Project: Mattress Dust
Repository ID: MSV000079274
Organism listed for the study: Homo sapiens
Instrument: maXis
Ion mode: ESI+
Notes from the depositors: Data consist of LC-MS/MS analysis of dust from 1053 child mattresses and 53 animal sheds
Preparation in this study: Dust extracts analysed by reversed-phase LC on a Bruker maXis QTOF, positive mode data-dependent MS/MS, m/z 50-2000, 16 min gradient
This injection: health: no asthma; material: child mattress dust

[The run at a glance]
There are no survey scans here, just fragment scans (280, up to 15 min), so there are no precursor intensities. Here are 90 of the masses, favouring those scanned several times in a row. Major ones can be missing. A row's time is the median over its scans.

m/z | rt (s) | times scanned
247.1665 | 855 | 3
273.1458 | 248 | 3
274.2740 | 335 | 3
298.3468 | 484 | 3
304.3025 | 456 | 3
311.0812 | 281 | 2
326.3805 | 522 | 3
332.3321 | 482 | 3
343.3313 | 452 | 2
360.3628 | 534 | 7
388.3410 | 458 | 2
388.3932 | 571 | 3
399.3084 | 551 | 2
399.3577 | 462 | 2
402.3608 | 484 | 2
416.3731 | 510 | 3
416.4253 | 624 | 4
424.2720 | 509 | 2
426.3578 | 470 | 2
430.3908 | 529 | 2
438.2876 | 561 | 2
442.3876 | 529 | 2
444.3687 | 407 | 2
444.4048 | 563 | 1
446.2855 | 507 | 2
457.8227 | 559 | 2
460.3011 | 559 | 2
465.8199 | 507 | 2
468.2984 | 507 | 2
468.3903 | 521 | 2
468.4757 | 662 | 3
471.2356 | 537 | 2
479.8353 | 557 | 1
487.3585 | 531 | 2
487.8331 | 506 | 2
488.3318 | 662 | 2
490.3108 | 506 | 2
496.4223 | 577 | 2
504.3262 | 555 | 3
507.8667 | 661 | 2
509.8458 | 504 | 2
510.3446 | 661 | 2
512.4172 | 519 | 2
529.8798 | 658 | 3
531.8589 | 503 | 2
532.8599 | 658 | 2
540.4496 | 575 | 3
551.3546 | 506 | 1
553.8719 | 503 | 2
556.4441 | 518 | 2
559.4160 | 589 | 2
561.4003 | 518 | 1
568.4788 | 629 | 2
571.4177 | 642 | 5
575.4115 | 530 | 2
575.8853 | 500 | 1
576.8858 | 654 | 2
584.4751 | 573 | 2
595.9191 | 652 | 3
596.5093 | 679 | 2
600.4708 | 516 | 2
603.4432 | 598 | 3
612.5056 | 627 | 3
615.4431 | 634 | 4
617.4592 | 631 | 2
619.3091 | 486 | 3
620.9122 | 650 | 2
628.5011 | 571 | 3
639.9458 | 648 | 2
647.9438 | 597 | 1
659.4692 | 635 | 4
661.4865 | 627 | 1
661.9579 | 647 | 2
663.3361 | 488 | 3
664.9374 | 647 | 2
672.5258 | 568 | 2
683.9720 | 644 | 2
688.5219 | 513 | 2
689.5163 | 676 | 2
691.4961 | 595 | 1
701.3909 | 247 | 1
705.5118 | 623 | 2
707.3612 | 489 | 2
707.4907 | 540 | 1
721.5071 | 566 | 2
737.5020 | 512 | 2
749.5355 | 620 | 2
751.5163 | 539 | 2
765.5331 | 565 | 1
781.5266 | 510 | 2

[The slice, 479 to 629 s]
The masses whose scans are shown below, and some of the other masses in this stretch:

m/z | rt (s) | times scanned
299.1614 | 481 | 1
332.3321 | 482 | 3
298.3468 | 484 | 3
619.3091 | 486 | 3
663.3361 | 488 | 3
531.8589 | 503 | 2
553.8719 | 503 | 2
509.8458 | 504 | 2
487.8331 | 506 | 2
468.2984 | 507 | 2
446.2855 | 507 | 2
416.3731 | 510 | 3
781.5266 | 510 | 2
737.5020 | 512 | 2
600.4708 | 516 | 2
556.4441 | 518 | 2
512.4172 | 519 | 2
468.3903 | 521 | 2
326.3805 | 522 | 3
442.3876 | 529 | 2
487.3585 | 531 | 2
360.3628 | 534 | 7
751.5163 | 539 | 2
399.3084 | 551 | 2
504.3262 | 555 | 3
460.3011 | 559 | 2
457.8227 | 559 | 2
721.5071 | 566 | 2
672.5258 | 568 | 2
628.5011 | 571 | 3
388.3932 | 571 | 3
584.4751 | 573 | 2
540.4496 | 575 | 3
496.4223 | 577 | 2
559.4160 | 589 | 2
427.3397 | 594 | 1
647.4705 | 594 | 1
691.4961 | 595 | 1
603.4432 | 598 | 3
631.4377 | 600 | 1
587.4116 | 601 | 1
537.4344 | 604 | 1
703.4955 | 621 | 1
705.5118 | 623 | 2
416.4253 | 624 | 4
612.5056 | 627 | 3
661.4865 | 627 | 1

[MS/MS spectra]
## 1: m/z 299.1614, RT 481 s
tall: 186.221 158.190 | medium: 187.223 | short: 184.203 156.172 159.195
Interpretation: Best ion formula, uncertain: C19H23O3+. May be an in-source fragment.

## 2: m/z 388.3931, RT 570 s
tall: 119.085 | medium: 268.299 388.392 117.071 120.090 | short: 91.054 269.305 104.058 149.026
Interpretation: [M]+ of C27H50N; probably N-Benzyldimethylstearyl ammonium, CCCCCCCCCCCCCCCCCC[N+](C)(C)Cc1ccccc1 or a near isomer. Confidence 0.86. Likely class: Benzene and substituted derivatives. This scan alone may not settle the call.
Peak formulas, by exact mass: 91.054 C7H7+; 117.071 C9H9+; 119.085 C9H11+; 268.299 C18H38N+; 388.392 C27H50N+ (precursor)

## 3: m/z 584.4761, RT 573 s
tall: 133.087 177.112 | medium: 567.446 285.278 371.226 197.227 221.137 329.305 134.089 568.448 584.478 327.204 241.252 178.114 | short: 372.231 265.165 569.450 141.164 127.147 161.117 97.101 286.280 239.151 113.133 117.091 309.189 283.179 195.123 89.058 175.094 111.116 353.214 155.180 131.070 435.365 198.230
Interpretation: [M+NH4]+ of C30H62O9; a weak lead is CCCCCCCCCCCCCCOCCOCCOCCOCCOCCOCCOCCOCCO or something close to it. Confidence 0.52.
Peak formulas, by exact mass: 89.058 C4H9O2+; 97.101 C7H13+; 111.116 C8H15+; 113.133 C8H17+; 117.091 C6H13O2+; 127.147 C9H19+; 141.164 C10H21+; 155.180 C11H23+; 161.117 C8H17O3+; 175.094 C8H15O4+; 195.123 C8H19O5+; 197.227 C14H29+; 221.137 C10H21O5+; 241.252 C16H33O+; 265.165 C12H25O6+; 285.278 C18H37O2+; 309.189 C14H29O7+; 327.204 C14H31O8+; 371.226 C16H35O9+; 567.446 C30H63O9+; 584.478 C30H66NO9+ (precursor)

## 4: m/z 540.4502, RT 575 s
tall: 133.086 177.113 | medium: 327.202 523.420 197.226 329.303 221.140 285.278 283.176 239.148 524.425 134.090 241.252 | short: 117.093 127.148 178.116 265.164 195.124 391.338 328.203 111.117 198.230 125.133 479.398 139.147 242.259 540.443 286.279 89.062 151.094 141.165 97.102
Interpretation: Ion C28H62NO8+, likely [M+NH4]+ of C28H58O8; structure open. This scan alone may not settle the call. Confidence 0.80.
Peak formulas, by exact mass: 111.117 C8H15+; 117.093 C6H13O2+; 127.148 C9H19+; 195.124 C8H19O5+; 197.226 C14H29+; 239.148 C10H23O6+; 241.252 C16H33O+; 265.164 C12H25O6+; 283.176 C12H27O7+; 285.278 C18H37O2+; 327.202 C14H31O8+; 391.338 C22H47O5+; 523.420 C28H59O8+; 540.443 C28H62NO8+ (precursor)
Structure candidates for C28H58O8 [M+NH4]+, most likely first: CCCCCCCCCCCCCCOCCOCCOCCOCCOCCOCCOCCO, p=32%; something else, p=68%

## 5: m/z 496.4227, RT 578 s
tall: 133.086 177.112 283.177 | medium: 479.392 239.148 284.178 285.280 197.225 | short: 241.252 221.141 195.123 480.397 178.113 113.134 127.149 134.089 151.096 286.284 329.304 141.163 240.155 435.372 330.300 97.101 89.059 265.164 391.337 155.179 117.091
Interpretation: Ion C26H58NO7+, likely [M+NH4]+ of C26H54O7; structure open. This scan alone may not settle the call. Confidence 0.83.
Peak formulas, by exact mass: 97.101 C7H13+; 113.134 C8H17+; 127.149 C9H19+; 141.163 C10H21+; 151.096 C6H15O4+; 195.123 C8H19O5+; 197.225 C14H29+; 239.148 C10H23O6+; 241.252 C16H33O+; 265.164 C12H25O6+; 283.177 C12H27O7+; 435.372 C24H51O6+; 479.392 C26H55O7+
Structure candidates for C26H54O7 [M+NH4]+, most likely first: 3,6,9,12,15,18-Hexaoxadotriacontan-1-ol, CCCCCCCCCCCCCCOCCOCCOCCOCCOCCOCCO, p=42%; something else, p=58%

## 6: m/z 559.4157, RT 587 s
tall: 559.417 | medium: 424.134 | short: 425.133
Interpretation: Best ion formula, uncertain: C29H60NaO8+. This scan alone may not settle the call.

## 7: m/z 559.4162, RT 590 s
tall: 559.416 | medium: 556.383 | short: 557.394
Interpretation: Best ion formula, uncertain: C29H60NaO8+. This scan alone may not settle the call.

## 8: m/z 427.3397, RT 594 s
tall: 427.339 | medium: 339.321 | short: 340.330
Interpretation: Ion formula C23H48NaO5+; adduct and structure open. This ion alone may not settle the call.

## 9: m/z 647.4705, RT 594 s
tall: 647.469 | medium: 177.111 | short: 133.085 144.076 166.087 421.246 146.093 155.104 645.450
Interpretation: Ion C33H68NaO10+, likely [M+Na]+ of C33H68O10; structure open. This scan alone may not settle the call. Confidence 0.70.
Peak formulas, by exact mass: 155.104 C7H16NaO2+; 647.469 C33H68NaO10+ (precursor)
Structure candidates for C33H68O10 [M+Na]+, most likely first: CCCCCCCCCCCCCCCOCCOCCOCCOCCOCCOCCOCCOCCOCCO, p=15%; CCCCCCCCCCCCOCC(C)OCC(C)OCC(C)OCCOCCOCCOCCOCCOCCO, p=6%; CCCCCCCCCCCCCOCCOCCOCCOCCOCCOCCOCCOCCOCCOCC, p=5%; something else, p=74%

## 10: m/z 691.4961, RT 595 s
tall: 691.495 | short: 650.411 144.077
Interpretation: Best ion formula, uncertain: C35H72NaO11+. This scan alone may not settle the call.

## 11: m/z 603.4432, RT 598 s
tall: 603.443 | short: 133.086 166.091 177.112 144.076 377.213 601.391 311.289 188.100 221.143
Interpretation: Best ion formula, uncertain: C31H64NaO9+. This scan alone may not settle the call.

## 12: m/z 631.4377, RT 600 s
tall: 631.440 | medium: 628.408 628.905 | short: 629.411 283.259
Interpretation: Ion formula C32H64NaO10+; adduct and structure open. This ion alone may not settle the call.

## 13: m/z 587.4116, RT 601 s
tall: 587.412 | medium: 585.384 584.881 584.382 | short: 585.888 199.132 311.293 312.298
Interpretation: Ion formula C30H60NaO9+; adduct and structure open. This ion alone may not settle the call.

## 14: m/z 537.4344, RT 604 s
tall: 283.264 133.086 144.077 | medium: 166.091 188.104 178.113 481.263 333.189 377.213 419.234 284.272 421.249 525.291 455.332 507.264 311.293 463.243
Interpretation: Best ion formula, uncertain: C29H61O8+. This scan alone may not settle the call. Much of the strong signal is not assigned to this ion.

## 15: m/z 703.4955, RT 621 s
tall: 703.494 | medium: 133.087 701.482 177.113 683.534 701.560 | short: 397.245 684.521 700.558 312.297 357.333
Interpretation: Best ion formula, uncertain: C36H72NaO11+. This ion alone may not settle the call.

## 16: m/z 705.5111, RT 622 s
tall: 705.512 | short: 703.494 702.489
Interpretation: Ion formula C36H74NaO11+; adduct and structure open. This ion alone may not settle the call.

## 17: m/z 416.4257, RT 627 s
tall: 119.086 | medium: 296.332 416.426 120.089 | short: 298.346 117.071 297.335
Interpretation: Ion C29H54N+, likely [M]+ of C29H54N; structure open. Confidence 0.76.
Peak formulas, by exact mass: 117.071 C9H9+; 119.086 C9H11+; 296.332 C20H42N+; 298.346 C20H44N+; 416.426 C29H54N+ (precursor)
Structure candidates for C29H54N [M]+, most likely first: (4-ethylphenyl)methyl-dimethyl-octadecylazanium, CCCCCCCCCCCCCCCCCC[N+](C)(C)Cc1ccc(CC)cc1, p=48%; something else, p=52%

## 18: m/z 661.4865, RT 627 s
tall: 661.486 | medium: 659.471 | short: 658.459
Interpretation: Ion formula C34H70NaO10+; adduct and structure open. This ion alone may not settle the call.

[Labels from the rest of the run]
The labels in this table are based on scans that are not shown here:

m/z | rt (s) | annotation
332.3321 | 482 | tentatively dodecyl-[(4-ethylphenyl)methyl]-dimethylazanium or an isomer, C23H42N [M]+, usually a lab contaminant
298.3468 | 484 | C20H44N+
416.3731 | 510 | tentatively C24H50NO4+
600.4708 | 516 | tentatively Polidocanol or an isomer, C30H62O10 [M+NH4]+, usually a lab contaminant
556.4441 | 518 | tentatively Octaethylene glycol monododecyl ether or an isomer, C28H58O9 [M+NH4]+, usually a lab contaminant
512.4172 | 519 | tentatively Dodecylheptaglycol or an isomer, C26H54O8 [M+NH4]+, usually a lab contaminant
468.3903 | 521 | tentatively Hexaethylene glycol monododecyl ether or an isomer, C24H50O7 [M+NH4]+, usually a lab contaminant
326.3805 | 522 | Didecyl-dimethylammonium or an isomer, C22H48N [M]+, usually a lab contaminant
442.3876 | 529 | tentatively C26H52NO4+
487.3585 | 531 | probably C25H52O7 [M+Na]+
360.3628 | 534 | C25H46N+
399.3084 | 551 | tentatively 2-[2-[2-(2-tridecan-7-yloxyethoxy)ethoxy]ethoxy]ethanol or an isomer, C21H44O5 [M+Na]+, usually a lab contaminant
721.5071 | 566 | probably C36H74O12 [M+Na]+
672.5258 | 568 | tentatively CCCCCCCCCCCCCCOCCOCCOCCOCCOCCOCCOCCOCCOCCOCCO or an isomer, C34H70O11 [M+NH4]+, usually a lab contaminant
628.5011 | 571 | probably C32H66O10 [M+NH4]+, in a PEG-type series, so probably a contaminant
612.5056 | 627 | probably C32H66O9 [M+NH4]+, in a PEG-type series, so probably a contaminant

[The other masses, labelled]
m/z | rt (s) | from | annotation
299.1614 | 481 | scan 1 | tentatively C19H23O3+
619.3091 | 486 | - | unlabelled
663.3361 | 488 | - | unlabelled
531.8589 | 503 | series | likely an ethoxylated polymer, in a series with steps of C2H4O
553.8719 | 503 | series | likely an ethoxylated polymer, in a series with steps of C2H4O
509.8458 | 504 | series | likely an ethoxylated polymer, in a series with steps of C2H4O
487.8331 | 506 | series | likely an ethoxylated polymer, in a series with steps of C2H4O
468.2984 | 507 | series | likely an ethoxylated polymer, in a series with steps of C2H4O
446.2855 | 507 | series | likely an ethoxylated polymer, in a series with steps of C2H4O
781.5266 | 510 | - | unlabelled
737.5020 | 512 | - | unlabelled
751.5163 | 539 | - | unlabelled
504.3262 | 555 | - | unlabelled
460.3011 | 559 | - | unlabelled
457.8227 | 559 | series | likely an ethoxylated polymer, in a series with steps of C2H4O
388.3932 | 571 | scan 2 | likely N-Benzyldimethylstearyl ammonium or an isomer, C27H50N [M]+, usually a lab contaminant
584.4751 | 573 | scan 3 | tentatively CCCCCCCCCCCCCCOCCOCCOCCOCCOCCOCCOCCOCCO or an isomer, C30H62O9 [M+NH4]+, usually a lab contaminant
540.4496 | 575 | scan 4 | probably C28H58O8 [M+NH4]+, in a PEG-type series, so probably a contaminant
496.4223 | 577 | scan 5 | probably C26H54O7 [M+NH4]+, in a PEG-type series, so probably a contaminant
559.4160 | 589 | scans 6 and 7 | tentatively C29H60NaO8+
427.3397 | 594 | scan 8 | probably C23H48NaO5+
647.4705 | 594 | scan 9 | probably C33H68O10 [M+Na]+
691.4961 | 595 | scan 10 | tentatively C35H72NaO11+
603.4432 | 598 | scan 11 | tentatively C31H64NaO9+
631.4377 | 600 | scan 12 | probably C32H64NaO10+
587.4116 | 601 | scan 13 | probably C30H60NaO9+
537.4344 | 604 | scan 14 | tentatively C29H61O8+ (the spectrum may be mixed)
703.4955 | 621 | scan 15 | tentatively C36H72NaO11+, in a PEG-type series, so probably a contaminant
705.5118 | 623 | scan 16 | probably C36H74NaO11+
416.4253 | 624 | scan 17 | probably C29H54N [M]+
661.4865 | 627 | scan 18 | probably C34H70NaO10+